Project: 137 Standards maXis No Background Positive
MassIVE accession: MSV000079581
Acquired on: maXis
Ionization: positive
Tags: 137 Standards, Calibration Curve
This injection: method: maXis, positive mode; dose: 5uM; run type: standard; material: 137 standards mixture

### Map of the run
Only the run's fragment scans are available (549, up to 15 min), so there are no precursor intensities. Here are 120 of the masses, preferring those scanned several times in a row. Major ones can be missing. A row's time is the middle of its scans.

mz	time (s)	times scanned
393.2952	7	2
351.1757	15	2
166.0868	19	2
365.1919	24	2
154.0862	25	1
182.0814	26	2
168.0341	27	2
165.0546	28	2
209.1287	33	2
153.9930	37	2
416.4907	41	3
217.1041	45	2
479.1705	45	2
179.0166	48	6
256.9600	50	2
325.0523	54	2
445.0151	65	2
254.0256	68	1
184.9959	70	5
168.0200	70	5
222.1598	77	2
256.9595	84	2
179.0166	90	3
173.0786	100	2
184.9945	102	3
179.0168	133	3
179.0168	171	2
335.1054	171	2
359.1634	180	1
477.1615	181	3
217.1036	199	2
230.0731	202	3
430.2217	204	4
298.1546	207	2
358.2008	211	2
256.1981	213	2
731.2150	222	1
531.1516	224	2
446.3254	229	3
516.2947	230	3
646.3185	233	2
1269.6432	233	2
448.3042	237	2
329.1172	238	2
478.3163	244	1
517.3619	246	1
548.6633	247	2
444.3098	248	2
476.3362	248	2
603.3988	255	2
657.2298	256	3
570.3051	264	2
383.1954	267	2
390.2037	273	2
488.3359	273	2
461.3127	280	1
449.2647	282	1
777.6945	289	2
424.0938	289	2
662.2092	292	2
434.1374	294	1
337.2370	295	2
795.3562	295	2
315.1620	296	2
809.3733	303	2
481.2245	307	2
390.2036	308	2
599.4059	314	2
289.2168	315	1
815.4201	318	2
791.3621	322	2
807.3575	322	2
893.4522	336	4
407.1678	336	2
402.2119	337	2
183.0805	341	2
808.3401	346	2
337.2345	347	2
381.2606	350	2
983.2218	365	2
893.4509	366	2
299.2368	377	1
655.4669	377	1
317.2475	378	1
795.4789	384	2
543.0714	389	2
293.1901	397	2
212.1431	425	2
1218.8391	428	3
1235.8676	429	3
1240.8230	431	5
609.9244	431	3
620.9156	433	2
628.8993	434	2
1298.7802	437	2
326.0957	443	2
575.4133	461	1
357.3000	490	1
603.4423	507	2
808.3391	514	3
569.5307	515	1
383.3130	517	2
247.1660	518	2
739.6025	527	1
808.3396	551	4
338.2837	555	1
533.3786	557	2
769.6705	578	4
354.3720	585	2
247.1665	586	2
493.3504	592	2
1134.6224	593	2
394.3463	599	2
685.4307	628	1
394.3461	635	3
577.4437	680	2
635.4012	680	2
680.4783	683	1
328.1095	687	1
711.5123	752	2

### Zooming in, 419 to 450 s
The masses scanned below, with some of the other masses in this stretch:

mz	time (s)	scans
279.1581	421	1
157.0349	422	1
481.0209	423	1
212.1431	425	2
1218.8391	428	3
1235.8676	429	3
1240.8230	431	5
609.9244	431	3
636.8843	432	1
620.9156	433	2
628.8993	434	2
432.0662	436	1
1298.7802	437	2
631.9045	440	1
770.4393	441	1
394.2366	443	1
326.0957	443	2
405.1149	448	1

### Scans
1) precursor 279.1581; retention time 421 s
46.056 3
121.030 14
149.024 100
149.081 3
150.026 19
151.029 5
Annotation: C16H23O4+; most likely C16H22O4 as [M+H]+. No structure assigned. Confidence 0.98. Class: Benzene and substituted derivatives.
Candidates for C16H22O4 [M+H]+, with the chance of each:
Octyl hydrogen phthalate, CCCCCCCCOC(=O)c1ccccc1C(=O)O (10%)
Diisobutyl phthalate, CC(C)COC(=O)c1ccccc1C(=O)OCC(C)C (9%)
Dibutyl phthalate, CCCCOC(=O)c1ccccc1C(=O)OCCCC (5%)
other (76%)
Annotated peaks:
149.024: C8H5O3+

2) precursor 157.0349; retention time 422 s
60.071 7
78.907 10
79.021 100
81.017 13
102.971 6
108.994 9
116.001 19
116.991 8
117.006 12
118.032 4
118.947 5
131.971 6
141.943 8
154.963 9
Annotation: Composition C4H13O2S2+; not identified further. A better scan would help confirm this. Confidence 0.96.
Annotated peaks:
79.021: C2H7OS+ (loss of C2H6OS)

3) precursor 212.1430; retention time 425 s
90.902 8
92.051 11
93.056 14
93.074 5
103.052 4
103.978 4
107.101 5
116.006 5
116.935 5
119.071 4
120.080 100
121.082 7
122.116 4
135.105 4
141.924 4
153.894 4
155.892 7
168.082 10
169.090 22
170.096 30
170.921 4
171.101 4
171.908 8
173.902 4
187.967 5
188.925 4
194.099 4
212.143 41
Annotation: C15H18N+; most likely C15H17N as [M+H]+. No structure assigned. Confidence 0.95.
Annotated peaks:
212.143: precursor
170.096: C12H12N+ (loss of C3H6)
120.080: C8H10N+ (loss of C7H8)

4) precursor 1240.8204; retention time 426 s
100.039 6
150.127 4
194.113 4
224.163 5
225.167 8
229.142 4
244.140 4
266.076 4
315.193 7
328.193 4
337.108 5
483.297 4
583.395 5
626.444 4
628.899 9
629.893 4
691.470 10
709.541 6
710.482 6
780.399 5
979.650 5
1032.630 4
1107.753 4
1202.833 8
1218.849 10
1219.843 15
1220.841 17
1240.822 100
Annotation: Tentative composition C62H111N11NaO13+.

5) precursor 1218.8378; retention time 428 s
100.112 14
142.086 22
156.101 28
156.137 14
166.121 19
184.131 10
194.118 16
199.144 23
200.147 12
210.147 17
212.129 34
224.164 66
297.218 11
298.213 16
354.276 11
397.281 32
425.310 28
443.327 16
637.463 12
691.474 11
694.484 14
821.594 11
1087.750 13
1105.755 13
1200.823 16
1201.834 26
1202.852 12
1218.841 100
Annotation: [M+H]+ of C62H111N11O13: Cyclosporin C, CC=CCC(C)C(O)C1C(=O)NC(C(C)O)C(=O)N(C)CC(=O)N(C)C(CC(C)C)C(=O)NC(C(C)C)C(=O)N(C)C(CC(C)C)C(=O)NC(C)C(=O)NC(C)C(=O)N(C)C(CC(C)C)C(=O)N(C)C(CC(C)C)C(=O)N(C)C(C(C)C)C(=O)N1C, or an isomer much like it. Confidence 1.00. Class: Peptidomimetics.
Candidates for C62H111N11O13 [M+H]+, with the chance of each:
Cyclosporin C, CC=CCC(C)C(O)C1C(=O)NC(C(C)O)C(=O)N(C)CC(=O)N(C)C(CC(C)C)C(=O)NC(C(C)C)C(=O)N(C)C(CC(C)C)C(=O)NC(C)C(=O)NC(C)C(=O)N(C)C(CC(C)C)C(=O)N(C)C(CC(C)C)C(=O)N(C)C(C(C)C)C(=O)N1C (48%)
[8'-Hydroxy-MeBmt]1-CsA, CCC1NC(=O)C(C(O)C(C)CC=CCO)N(C)C(=O)C(C(C)C)N(C)C(=O)C(CC(C)C)N(C)C(=O)C(CC(C)C)N(C)C(=O)C(C)NC(=O)C(C)NC(=O)C(CC(C)C)N(C)C(=O)C(C(C)C)NC(=O)C(CC(C)C)N(C)C(=O)CN(C)C1=O (15%)
CC=CCC(C)C(O)C1C(=O)NC(CCO)C(=O)N(C)CC(=O)N(C)C(CC(C)C)C(=O)NC(C(C)C)C(=O)N(C)C(CC(C)C)C(=O)NC(C)C(=O)NC(C)C(=O)N(C)C(CC(C)C)C(=O)N(C)C(CC(C)C)C(=O)N(C)C(C(C)C)C(=O)N1C (8%)
CC=CCC(C)C(O)C1C(=O)NC(CC)C(=O)N(C)CC(=O)N(C)C(CC(C)C)C(=O)NC(C)(C(C)O)C(=O)N(C)C(CC(C)C)C(=O)NC(C)C(=O)NC(C)C(=O)N(C)C(CC(C)C)C(=O)N(C)C(CC(C)C)C(=O)N(C)C(C(C)C)C(=O)N1C (4%)
CC=CCC(C)C(O)C1C(=O)NC(CC)C(=O)N(C)CC(=O)N(C)C(CC(C)C)C(=O)NC(C(C)C)C(=O)N(C)C(CC(C)C)C(=O)NC(C)C(=O)NC(C)C(=O)N(C)C(CC(C)C)C(=O)N(C)C(CC(C)C)C(=O)N(C)C(O)(C(C)C)C(=O)N1C (3%)
other (22%)
Annotated peaks:
1218.841: precursor
1201.834: C62H111N11O12+•
298.213: C15H28N3O3+
297.218: C16H29N2O3+
224.164: C13H22NO2+
212.129: C14H16N2+•
199.144: C10H19N2O2+
194.118: C11H16NO2+
166.121: C8H14N4+•
156.101: C8H14NO2+
142.086: C7H12NO2+
100.112: C6H14N+

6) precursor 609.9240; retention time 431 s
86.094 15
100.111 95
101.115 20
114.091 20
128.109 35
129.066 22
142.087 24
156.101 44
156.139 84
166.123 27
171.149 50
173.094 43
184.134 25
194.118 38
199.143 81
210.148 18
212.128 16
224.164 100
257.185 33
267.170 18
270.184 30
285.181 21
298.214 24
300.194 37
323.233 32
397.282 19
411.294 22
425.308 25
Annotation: Small ions: 166.123 C10H16NO+, 156.139 C9H18NO+, 142.087 C7H12NO2+. No formula scored well. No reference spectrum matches.

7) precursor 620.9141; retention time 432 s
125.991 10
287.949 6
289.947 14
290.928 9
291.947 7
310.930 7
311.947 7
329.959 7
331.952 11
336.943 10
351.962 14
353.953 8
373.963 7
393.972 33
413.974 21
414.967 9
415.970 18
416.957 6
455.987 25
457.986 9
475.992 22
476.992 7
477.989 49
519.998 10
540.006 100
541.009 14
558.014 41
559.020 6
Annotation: Reads as inorganic or metal-containing ion. Confidence 0.80.

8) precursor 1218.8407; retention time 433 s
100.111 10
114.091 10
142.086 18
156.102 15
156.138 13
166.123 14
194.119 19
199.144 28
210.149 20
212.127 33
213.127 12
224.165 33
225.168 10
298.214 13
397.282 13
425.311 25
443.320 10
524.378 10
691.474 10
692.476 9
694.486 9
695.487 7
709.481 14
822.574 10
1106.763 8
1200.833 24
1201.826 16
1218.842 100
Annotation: C62H112N11O13+; most likely C62H111N11O13 as [M+H]+. No structure assigned. Confidence 0.96.
Annotated peaks:
1218.842: precursor
1200.833: C62H110N11O12+ (loss of H2O)
224.165: C13H22NO2+
213.127: C15H17O+
212.127: C11H18NO3+
210.149: C12H20NO2+
199.144: C10H19N2O2+
166.123: C10H16NO+
156.138: C9H18NO+
156.102: C8H14NO2+
142.086: C7H12NO2+
114.091: C6H12NO+

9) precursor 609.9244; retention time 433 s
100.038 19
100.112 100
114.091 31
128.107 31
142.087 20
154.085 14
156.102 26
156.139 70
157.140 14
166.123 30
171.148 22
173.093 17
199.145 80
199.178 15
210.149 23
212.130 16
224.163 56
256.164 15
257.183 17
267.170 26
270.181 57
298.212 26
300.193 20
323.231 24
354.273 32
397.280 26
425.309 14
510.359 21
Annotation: Small ions: 156.139 C9H18NO+, 156.102 C8H14NO2+, 142.087 C7H12NO2+, 100.112 C6H14N+. No formula scored well. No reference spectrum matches.

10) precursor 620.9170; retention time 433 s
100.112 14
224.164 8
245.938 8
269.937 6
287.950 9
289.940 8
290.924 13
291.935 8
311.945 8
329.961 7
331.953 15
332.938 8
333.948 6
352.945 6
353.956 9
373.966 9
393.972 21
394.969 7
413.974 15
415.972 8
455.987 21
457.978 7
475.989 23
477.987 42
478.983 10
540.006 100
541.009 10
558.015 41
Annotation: Reads as inorganic or metal-containing ion. Confidence 0.80.

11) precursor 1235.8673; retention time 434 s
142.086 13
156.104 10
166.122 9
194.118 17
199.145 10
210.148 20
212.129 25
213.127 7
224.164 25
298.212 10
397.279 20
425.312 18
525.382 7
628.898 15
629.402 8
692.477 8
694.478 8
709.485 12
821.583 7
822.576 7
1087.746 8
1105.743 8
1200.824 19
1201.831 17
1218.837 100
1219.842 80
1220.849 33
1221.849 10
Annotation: Comes out with scan 5, and the two masses fit one molecule, C62H111N11O13, as [M+H]+ there and [M+NH4]+ here. So this ion is probably C62H115N12O13+.
Annotated peaks:
1220.849: C61H112N12O13+•
1219.842: C61H111N12O13+ (loss of CH4)
1218.837: C62H112N11O13+ (loss of NH3)
1201.831: C61H109N12O12+
1200.824: C62H110N11O12+ (loss of H2O + NH3)
1105.743: C57H101N8O13+
298.212: C15H28N3O3+
224.164: C13H22NO2+
213.127: C15H17O+
212.129: C14H16N2+•
210.148: C12H20NO2+
194.118: C11H16NO2+
166.122: C10H16NO+
142.086: C7H12NO2+

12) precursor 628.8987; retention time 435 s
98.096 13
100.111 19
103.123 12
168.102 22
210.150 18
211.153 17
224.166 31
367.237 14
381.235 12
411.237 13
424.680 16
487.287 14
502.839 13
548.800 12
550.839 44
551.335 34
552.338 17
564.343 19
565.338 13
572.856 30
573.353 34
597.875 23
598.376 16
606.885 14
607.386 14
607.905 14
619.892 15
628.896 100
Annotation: Small ions: 103.123 C5H15N2+, 98.096 C6H12N+. No formula scored well. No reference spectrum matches.

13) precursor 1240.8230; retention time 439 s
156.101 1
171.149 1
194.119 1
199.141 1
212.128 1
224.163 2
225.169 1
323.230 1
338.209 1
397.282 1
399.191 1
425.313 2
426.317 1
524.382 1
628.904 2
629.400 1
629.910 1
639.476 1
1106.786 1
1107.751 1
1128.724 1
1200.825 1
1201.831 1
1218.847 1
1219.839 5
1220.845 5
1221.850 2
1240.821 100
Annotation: Appears at about the same time as scan 5, and together they fit one molecule, C62H111N11O13, as [M+H]+ there and [M+Na]+ here. The ion is then C62H111N11NaO13+.
Annotated peaks:
1240.821: precursor
225.169: C9H22N4NaO+
224.163: C13H22NO2+
212.128: C11H18NO3+
171.149: C9H19N2O+
156.101: C8H14NO2+

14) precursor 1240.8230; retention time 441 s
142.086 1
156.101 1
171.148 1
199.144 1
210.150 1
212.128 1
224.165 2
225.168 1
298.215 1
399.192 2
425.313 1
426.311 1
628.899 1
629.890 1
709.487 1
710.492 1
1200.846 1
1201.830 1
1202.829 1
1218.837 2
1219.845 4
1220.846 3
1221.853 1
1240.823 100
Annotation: This mass peaks at the same time as that of scan 5, and the two masses fit one molecule, C62H111N11O13, as [M+H]+ there and [M+Na]+ here. That would make the ion C62H111N11NaO13+.

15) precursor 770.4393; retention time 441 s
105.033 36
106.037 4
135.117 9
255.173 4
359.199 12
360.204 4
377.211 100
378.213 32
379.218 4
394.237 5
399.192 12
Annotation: [2M+NH4]+ of C25H28O3; a weak lead is estradiol benzoate, CC12CCC3c4ccc(OC(=O)c5ccccc5)cc4CCC3C1CCC2O or something close to it. This ion alone may not settle the call. Confidence 0.63.
Annotated peaks:
399.192: C27H27O3+
394.237: C25H32NO3+
377.211: C25H29O3+
359.199: C25H27O2+
135.117: C10H15+
105.033: C7H5O+

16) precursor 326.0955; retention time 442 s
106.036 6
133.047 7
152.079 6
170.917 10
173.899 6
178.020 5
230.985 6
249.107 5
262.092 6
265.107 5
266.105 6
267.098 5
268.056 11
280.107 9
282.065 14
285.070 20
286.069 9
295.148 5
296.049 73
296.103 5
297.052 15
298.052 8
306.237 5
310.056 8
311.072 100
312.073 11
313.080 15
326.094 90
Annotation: C17H16N3O2S+; most likely C17H15N3O2S as [M+H]+. No structure assigned. Confidence 0.89.
Annotated peaks:
326.094: precursor
311.072: C16H13N3O2S+•
296.049: C15H10N3O2S+ (loss of C2H6)
285.070: C15H13N2O2S+ (loss of C2H3N)
280.107: C16H14N3O2+ (loss of CH2S)
268.056: C16H12O2S+•

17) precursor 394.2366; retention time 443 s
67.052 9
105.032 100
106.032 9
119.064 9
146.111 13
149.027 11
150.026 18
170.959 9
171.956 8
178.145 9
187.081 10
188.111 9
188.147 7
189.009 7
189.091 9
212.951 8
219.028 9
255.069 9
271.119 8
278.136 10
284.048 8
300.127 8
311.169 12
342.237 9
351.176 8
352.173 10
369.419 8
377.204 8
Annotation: Comes out with scan 15, and the two masses fit one molecule, C25H28O3, as [2M+NH4]+ there and [M+NH4]+ here. So this ion is probably C25H32NO3+.

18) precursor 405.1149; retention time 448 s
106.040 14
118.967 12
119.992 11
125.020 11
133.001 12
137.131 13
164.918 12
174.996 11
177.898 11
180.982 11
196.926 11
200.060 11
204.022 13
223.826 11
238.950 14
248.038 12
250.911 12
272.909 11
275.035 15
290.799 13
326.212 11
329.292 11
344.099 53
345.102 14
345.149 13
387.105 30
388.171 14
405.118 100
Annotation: Tentatively Tosufloxacin, NC1CCN(c2nc3c(cc2F)c(=O)c(C(=O)O)cn3-c2ccc(F)cc2F)C1 (C19H15F3N4O3, [M+H]+).

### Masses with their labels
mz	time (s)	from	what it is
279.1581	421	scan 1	probably C16H22O4 [M+H]+
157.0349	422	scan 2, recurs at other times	probably C4H13O2S2+ (perhaps background, or a peak's tail)
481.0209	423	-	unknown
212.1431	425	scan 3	probably C15H17N [M+H]+
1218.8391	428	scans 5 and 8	Cyclosporin C or an isomer, C62H111N11O13 [M+H]+
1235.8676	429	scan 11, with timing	probably [M+NH4]+ of the molecule that gives 1218.8391 (Cyclosporin C or an isomer)
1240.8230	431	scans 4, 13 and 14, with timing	probably [M+Na]+ of the molecule that gives 1218.8391 (Cyclosporin C or an isomer)
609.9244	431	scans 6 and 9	unknown
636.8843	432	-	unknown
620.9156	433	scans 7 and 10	probably an inorganic or metal-containing ion
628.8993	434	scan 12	unknown
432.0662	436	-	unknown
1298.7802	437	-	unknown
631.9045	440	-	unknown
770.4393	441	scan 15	tentatively estradiol benzoate or an isomer, C25H28O3 [2M+NH4]+
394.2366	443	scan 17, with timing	probably [M+NH4]+ of the molecule that gives 770.4393 (tentatively estradiol benzoate or an isomer)
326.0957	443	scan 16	probably C17H15N3O2S [M+H]+
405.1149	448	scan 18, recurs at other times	tentatively Tosufloxacin, C19H15F3N4O3 [M+H]+ (perhaps background, or a peak's tail)

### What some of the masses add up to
- At 428 s, 3 masses probably come from one molecule, Cyclosporin C or an isomer (C62H111N11O13): 1218.8391 [M+H]+, 1240.8230 [M+Na]+ and 1235.8676 [M+NH4]+.
- At 441 s, 2 masses probably come from one molecule, tentatively estradiol benzoate or an isomer (C25H28O3): 770.4393 [2M+NH4]+ and 394.2366 [M+NH4]+.